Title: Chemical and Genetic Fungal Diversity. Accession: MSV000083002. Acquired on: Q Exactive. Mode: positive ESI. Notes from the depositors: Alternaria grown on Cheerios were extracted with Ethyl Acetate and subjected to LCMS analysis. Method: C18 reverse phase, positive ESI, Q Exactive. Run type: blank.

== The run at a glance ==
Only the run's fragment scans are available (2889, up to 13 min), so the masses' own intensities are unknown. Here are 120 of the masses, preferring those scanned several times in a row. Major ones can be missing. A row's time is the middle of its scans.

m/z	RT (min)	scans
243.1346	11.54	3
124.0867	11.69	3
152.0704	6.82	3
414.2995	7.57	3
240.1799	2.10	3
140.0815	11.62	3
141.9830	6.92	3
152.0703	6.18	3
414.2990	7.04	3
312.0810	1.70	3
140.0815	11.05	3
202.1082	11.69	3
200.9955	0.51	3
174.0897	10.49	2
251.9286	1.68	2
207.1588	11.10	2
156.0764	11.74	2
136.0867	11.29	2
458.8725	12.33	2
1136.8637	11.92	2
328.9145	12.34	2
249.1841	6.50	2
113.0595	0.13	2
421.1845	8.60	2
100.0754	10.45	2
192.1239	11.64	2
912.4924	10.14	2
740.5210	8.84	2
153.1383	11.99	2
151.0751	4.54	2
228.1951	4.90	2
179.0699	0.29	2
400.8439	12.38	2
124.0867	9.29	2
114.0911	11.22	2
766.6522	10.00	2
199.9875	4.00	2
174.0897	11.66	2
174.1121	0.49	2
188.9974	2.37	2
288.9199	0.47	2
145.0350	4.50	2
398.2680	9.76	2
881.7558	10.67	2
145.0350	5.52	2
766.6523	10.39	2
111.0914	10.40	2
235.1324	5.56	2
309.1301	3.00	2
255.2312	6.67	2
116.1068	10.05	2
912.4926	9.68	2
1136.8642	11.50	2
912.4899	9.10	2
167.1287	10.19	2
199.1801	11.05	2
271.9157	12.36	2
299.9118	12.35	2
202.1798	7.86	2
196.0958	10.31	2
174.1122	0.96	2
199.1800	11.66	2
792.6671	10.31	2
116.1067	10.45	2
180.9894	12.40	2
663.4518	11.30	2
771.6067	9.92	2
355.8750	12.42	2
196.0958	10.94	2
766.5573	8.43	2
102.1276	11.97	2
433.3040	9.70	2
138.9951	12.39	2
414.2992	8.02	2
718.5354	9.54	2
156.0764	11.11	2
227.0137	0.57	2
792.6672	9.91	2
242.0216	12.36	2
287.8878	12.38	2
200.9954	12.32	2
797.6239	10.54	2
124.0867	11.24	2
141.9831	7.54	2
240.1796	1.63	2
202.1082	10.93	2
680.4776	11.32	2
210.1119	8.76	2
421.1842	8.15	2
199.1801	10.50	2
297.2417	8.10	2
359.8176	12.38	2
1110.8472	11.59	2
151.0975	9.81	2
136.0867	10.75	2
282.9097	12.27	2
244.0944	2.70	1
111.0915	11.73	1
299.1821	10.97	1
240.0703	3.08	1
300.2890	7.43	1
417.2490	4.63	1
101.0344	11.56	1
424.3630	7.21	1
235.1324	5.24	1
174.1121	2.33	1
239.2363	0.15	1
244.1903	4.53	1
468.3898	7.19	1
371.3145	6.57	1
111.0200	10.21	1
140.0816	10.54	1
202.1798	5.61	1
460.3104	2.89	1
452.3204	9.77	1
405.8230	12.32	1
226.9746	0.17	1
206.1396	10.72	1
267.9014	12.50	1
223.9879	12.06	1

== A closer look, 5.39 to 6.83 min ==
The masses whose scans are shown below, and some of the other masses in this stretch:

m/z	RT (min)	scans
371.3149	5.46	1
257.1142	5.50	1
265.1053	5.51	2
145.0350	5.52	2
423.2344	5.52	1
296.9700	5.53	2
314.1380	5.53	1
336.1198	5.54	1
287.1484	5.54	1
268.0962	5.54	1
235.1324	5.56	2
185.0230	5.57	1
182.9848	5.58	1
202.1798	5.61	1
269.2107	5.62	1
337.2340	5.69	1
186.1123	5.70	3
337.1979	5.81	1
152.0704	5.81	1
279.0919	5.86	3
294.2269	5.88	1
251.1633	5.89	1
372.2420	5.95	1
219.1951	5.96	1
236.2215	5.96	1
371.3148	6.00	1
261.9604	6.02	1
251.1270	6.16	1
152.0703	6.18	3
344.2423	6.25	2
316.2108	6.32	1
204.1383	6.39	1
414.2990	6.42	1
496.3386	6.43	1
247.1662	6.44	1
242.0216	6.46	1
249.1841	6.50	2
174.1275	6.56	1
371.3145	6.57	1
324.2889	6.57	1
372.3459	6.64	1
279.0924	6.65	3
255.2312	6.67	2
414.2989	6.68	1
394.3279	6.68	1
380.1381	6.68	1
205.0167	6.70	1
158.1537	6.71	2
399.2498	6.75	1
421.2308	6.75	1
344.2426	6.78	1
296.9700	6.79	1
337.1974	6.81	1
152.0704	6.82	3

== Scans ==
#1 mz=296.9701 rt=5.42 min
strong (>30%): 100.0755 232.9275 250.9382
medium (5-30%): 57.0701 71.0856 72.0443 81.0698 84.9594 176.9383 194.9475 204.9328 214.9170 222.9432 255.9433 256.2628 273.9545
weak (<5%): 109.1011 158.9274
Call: Reads as inorganic or metal-containing ion. (p = 0.80)

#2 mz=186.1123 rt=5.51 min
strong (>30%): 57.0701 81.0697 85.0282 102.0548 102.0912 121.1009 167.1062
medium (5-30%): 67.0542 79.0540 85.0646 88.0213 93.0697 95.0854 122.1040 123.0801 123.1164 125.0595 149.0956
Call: Losses from the precursor: C5H7NO3 to 57.0701. Likely formula C9H15NO3 ([M+H]+, ion C9H16NO3+). (p = 0.82).
Structure candidates for C9H15NO3 [M+H]+, most likely first:
  0.07 CC(=O)CC(=O)NC(=O)CC(C)C (in silico)
  0.06 2-methyl-N-(3-oxobutanoyl)butanamide, CCC(C)C(=O)NC(=O)CC(C)=O
  0.04 N-(3-oxobutanoyl)pentanamide, CCCCC(=O)NC(=O)CC(C)=O
  0.83 not listed

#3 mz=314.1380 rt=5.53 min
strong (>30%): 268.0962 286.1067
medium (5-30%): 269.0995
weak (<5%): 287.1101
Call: Losses from the precursor: C2H4 to 286.1067, C2H6O to 268.0962. Tentatively Coumarin 314, CCOC(=O)c1cc2cc3c4c(c2oc1=O)CCCN4CCC3 (C18H19NO4, [M+H]+). (p = 0.61). Likely class: Coumarins and derivatives.
Structure candidates for C18H19NO4 [M+H]+, most likely first:
  0.61 Coumarin 314, CCOC(=O)c1cc2cc3c4c(c2oc1=O)CCCN4CCC3
  0.39 not listed

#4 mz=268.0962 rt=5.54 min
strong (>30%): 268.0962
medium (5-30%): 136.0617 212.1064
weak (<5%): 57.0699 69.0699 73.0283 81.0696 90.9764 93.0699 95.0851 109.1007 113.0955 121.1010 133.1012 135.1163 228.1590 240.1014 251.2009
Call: Losses from the precursor: CO to 240.1014. Tentative composition C16H14NO3+. This scan alone may not settle the call.

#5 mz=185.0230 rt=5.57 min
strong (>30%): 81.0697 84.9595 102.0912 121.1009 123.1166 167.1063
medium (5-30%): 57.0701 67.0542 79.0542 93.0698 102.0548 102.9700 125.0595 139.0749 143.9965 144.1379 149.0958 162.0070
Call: Unassigned.

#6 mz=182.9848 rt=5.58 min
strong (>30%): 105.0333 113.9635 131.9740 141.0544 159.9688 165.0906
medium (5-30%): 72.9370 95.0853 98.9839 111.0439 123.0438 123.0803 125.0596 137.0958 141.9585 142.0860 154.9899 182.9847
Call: Probably not a sample metabolite as such: iron adduct ion, FeC5H7N2O2+. (p = 0.65)

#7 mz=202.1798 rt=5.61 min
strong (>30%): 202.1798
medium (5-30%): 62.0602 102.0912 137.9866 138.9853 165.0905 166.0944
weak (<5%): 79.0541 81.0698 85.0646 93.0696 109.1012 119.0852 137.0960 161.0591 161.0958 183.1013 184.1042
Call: Likely formula C11H23NO2 ([M+H]+, ion C11H24NO2+). (p = 0.81).
Structure candidates for C11H23NO2 [M+H]+, most likely first:
  0.40 4-Hydroxy-1-(2-hydroxyethyl)-2,2,6,6-tetramethylpiperidine, CC1(C)CC(O)CC(C)(C)N1CCO
  0.60 not listed

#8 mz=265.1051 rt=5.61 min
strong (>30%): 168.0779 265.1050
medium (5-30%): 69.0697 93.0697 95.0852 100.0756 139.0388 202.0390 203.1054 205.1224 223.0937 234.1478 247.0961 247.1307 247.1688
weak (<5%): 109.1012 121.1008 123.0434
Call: Losses from the precursor: C2H2O to 223.0937. Tentative composition C14H17O5+. This scan alone may not settle the call. (p = 0.62).
Structure candidates for C14H16O5 [M+H]+, most likely first:
  0.16 COc1cc(C(C)C2OC(=O)C=C2C)oc(=O)c1C
  0.84 not listed

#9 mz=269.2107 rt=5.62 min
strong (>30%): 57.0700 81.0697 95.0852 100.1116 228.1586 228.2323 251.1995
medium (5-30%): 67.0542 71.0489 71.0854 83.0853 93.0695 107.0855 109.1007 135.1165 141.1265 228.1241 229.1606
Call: Losses from the precursor: H2O to 251.1995. Tentative composition C16H29O3+. (p = 0.80)

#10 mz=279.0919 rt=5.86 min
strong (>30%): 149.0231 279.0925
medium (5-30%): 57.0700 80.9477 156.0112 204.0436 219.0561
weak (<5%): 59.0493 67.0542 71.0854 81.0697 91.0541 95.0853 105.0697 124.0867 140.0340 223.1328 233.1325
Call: Ion formula C18H16OP+; adduct and structure open. This scan alone may not settle the call.

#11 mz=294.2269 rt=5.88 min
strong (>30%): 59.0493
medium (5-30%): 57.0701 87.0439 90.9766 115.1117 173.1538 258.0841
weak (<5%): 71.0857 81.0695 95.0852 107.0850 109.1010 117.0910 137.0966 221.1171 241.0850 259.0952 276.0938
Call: Likely formula C14H28O5 ([M+NH4]+, ion C14H32NO5+). (p = 0.81)

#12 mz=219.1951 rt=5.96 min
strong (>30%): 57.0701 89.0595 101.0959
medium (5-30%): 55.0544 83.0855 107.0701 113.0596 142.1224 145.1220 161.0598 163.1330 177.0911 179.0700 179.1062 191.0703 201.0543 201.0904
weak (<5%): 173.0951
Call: Tentatively 1-[2-(2-butoxyethoxy)ethoxy]butane, CCCCOCCOCCOCCCC (C12H26O3, [M+H]+). (p = 0.70). Likely class: Organooxygen compounds.
Structure candidates for C12H26O3 [M+H]+, most likely first:
  0.70 1-[2-(2-butoxyethoxy)ethoxy]butane, CCCCOCCOCCOCCCC
  0.30 not listed

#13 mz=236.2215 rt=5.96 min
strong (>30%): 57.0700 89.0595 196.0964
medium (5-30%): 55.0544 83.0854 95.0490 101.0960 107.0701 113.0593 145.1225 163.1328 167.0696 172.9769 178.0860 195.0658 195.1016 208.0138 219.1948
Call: Elutes with scan 12, and the two masses fit one molecule, C12H26O3, as [M+H]+ there and [M+NH4]+ here. So this ion is probably C12H30NO3+.

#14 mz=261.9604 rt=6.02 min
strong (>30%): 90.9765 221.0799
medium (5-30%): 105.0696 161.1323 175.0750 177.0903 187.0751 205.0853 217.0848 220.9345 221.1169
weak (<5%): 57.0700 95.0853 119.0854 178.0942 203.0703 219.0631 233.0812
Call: Unassigned.

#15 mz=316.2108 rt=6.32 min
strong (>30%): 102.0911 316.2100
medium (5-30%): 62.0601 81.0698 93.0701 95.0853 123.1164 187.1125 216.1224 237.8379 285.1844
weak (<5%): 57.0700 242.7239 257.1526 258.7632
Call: Likely formula C16H29NO5 ([M+H]+, ion C16H30NO5+). (p = 0.71).
Structure candidates for C16H29NO5 [M+H]+, most likely first:
  0.44 COC(=O)CCC(=O)OCCN1C(C)(C)CC(O)CC1(C)C
  0.56 not listed

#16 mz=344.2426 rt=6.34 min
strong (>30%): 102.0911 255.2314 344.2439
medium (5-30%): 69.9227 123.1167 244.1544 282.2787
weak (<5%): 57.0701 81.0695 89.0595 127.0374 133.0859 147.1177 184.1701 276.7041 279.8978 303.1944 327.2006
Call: Tentative composition C18H34NO5+. (p = 0.51)

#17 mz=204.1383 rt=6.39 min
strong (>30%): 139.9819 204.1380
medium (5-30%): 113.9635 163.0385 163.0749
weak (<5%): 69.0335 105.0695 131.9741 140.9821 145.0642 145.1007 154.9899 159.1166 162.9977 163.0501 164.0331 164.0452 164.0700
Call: Small ions: 159.1166 C12H15+, 69.0335 C4H5O+.

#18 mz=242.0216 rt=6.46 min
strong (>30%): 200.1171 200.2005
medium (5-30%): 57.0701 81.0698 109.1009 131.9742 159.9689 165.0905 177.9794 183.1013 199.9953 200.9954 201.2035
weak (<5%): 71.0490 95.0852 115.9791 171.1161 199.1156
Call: No confident match or formula.

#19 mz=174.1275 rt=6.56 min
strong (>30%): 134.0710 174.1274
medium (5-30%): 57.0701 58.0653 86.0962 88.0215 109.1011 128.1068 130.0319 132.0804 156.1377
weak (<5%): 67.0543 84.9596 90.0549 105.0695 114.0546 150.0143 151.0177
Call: Ion formula C12H16N+; adduct and structure open. Much of the strong signal is not assigned to this ion.

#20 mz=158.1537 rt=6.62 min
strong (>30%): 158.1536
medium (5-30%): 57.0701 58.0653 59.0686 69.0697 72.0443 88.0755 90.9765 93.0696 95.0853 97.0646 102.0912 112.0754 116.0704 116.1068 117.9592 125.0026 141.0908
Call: Losses from the precursor: C3H6 to 116.1068, C4H8 to 102.0912. Likely formula C9H19NO ([M+H]+, ion C9H20NO+). (p = 0.87)

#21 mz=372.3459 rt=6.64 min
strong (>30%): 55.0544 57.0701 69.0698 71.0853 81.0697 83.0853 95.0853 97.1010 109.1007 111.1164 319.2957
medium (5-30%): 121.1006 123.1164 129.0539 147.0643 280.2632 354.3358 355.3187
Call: Ion formula C22H46NO3+; adduct and structure open. (p = 0.99)

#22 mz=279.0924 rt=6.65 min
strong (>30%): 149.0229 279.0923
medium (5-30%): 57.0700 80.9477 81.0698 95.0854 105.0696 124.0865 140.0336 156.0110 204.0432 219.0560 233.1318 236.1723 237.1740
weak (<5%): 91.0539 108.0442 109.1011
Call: Ion formula C18H16OP+; adduct and structure open. This scan alone may not settle the call.

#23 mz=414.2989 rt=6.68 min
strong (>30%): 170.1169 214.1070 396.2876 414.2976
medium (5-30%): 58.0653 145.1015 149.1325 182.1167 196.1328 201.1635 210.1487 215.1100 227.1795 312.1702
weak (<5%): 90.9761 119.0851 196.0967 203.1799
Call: Losses from the precursor: H2O to 396.2876. Likely formula C26H39NO3 ([M+H]+, ion C26H40NO3+). (p = 0.93).
Structure candidates for C26H39NO3 [M+H]+, most likely first:
  0.08 CC=C(C)C1C=CC2CC(C)CC(C)C2C1C(O)=C1C(=O)C(C(C)CC)N(C)C1=O
  0.08 Trichobotrysin E, CC=C(C)C1C(C)=CC2CCCC(C)C2C1C(O)=C1C(=O)C(C(C)CC)N(C)C1=O
  0.84 not listed

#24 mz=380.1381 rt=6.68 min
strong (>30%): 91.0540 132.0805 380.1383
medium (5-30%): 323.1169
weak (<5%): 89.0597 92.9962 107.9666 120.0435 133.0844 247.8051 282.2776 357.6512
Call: Likely Benzomalvin B, CN1C(=O)c2ccccc2-n2c(nc3ccccc3c2=O)C1=Cc1ccccc1 (C24H17N3O2, [M+H]+). (p = 0.73). Likely class: Pyrimidodiazepines.
Structure candidates for C24H17N3O2 [M+H]+, most likely first:
  0.73 Benzomalvin B, CN1C(=O)c2ccccc2-n2c(nc3ccccc3c2=O)C1=Cc1ccccc1
  0.27 not listed

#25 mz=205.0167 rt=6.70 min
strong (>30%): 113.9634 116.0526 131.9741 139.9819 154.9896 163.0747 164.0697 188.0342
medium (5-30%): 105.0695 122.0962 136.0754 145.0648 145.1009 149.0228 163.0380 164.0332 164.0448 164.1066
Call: No confident match or formula.

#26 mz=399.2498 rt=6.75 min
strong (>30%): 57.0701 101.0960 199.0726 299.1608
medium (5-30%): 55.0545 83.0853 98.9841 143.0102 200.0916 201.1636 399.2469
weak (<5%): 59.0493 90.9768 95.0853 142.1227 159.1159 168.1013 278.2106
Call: C18H39O7P, seen as [M+H]+; assigned to Tri(butoxyethyl)phosphate, CCCCOCCOP(=O)(OCCOCCCC)OCCOCCCC. (p = 0.95). Likely class: Organic phosphoric acids and derivatives.
Structure candidates for C18H39O7P [M+H]+, most likely first:
  0.95 Tri(butoxyethyl)phosphate, CCCCOCCOP(=O)(OCCOCCCC)OCCOCCCC
  0.05 not listed

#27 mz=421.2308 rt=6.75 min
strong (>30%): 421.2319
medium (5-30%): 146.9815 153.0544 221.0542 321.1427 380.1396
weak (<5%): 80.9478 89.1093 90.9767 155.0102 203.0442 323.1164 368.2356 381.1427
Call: Elutes with scan 26, and together they fit one molecule, C18H39O7P, as [M+H]+ there and [M+Na]+ here. So this ion is probably C18H39NaO7P+.
Structure candidates for C18H39O7P [M+Na]+, most likely first:
  0.16 Tri(butoxyethyl)phosphate, CCCCOCCOP(=O)(OCCOCCCC)OCCOCCCC
  0.84 not listed

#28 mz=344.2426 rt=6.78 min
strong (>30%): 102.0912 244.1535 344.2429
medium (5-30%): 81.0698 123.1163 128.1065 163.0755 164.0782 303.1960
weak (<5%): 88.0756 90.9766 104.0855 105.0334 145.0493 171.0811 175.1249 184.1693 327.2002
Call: Likely formula C18H33NO5 ([M+H]+, ion C18H34NO5+). (p = 0.90). Likely class: Fatty Acyls. This scan alone may not settle the call.
Structure candidates for C18H33NO5 [M+H]+, most likely first:
  0.06 CCCOC(=O)CCC(=O)OC1CC(C)(C)N(CCO)C(C)(C)C1 (in silico)
  0.04 CC(C)OC(=O)CCC(=O)OC1CC(C)(C)N(CCO)C(C)(C)C1 (in silico)
  0.90 not listed

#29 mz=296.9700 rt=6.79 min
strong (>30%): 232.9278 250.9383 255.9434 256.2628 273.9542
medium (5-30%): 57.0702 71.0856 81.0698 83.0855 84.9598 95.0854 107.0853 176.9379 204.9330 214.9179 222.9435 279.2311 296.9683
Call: Reads as inorganic or metal-containing ion. (p = 0.80)

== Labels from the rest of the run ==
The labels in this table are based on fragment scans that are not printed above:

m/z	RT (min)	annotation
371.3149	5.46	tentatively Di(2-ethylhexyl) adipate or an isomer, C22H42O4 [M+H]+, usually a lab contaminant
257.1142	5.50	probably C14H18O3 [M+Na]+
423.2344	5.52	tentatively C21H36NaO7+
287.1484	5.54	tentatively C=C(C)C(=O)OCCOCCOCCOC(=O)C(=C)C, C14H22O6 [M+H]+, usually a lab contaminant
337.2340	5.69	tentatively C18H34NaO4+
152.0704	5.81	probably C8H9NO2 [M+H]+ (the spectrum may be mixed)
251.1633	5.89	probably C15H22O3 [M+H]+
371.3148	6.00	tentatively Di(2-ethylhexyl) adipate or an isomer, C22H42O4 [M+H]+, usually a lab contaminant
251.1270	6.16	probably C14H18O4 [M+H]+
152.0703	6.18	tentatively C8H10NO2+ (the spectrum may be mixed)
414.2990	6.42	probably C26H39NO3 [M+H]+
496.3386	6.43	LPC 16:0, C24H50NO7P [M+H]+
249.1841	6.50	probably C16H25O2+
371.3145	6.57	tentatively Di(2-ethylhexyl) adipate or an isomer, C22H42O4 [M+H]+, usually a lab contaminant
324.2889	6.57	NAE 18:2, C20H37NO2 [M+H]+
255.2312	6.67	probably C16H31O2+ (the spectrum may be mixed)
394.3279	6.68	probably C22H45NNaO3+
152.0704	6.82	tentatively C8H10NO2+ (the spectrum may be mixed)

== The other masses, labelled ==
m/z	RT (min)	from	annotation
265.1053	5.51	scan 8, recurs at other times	tentatively C14H17O5+ (perhaps background, or a peak's tail)
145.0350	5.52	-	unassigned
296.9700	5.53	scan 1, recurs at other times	probably an inorganic or metal-containing ion (perhaps background, or a peak's tail)
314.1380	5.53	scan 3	tentatively Coumarin 314, C18H19NO4 [M+H]+, usually a lab contaminant
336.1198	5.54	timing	probably [M+Na]+ of the molecule that gives 314.1380 (tentatively Coumarin 314), usually a lab contaminant
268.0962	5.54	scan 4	tentatively C16H14NO3+
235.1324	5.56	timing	probably [M+H]+ of the molecule that gives 257.1142 (C14H18O3)
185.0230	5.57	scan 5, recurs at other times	unassigned (perhaps background, or a peak's tail)
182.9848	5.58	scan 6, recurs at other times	probably an iron adduct ion (perhaps background, or a peak's tail)
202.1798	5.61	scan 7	probably C11H23NO2 [M+H]+
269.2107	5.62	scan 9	tentatively C16H29O3+
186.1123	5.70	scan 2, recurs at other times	probably C9H15NO3 [M+H]+ (perhaps background, or a peak's tail)
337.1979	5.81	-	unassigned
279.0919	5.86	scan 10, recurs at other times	probably C18H16OP+ (perhaps background, or a peak's tail)
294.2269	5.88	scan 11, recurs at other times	probably C14H28O5 [M+NH4]+ (perhaps background, or a peak's tail)
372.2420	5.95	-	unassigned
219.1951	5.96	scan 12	tentatively 1-[2-(2-butoxyethoxy)ethoxy]butane, C12H26O3 [M+H]+, usually a lab contaminant
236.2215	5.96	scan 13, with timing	probably [M+NH4]+ of the molecule that gives 219.1951 (tentatively 1-[2-(2-butoxyethoxy)ethoxy]butane), usually a lab contaminant
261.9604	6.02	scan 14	unassigned
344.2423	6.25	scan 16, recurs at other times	tentatively C18H34NO5+ (perhaps background, or a peak's tail)
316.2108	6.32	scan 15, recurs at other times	probably C16H29NO5 [M+H]+ (perhaps background, or a peak's tail)
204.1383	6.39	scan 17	unassigned
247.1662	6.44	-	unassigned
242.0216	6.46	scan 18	unassigned
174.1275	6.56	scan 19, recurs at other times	probably C12H16N+ (the spectrum may be mixed) (perhaps background, or a peak's tail)
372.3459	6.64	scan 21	C22H46NO3+
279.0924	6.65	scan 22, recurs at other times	probably C18H16OP+ (perhaps background, or a peak's tail)
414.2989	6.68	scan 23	probably C26H39NO3 [M+H]+
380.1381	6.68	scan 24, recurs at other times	likely Benzomalvin B, C24H17N3O2 [M+H]+ (perhaps background, or a peak's tail)
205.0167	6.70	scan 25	unassigned
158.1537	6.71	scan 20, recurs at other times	probably C9H19NO [M+H]+ (perhaps background, or a peak's tail)
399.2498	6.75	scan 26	Tri(butoxyethyl)phosphate, C18H39O7P [M+H]+, usually a lab contaminant
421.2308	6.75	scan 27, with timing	probably [M+Na]+ of the molecule that gives 399.2498 (Tri(butoxyethyl)phosphate), usually a lab contaminant
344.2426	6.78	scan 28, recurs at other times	probably C18H33NO5 [M+H]+ (perhaps background, or a peak's tail)
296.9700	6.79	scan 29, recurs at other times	probably an inorganic or metal-containing ion (perhaps background, or a peak's tail)
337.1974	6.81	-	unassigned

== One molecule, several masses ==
- At 5.50 min, 2 masses probably come from one molecule, C14H18O3: 257.1142 [M+Na]+ and 235.1324 [M+H]+.
- At 5.53 min, 2 masses probably come from one molecule, tentatively Coumarin 314 (C18H19NO4), usually a lab contaminant: 314.1380 [M+H]+ and 336.1198 [M+Na]+.
- At 5.96 min, 2 masses probably come from one molecule, tentatively 1-[2-(2-butoxyethoxy)ethoxy]butane (C12H26O3), usually a lab contaminant: 219.1951 [M+H]+ and 236.2215 [M+NH4]+.
- At 6.75 min, 2 masses probably come from one molecule, Tri(butoxyethyl)phosphate (C18H39O7P), usually a lab contaminant: 399.2498 [M+H]+ and 421.2308 [M+Na]+.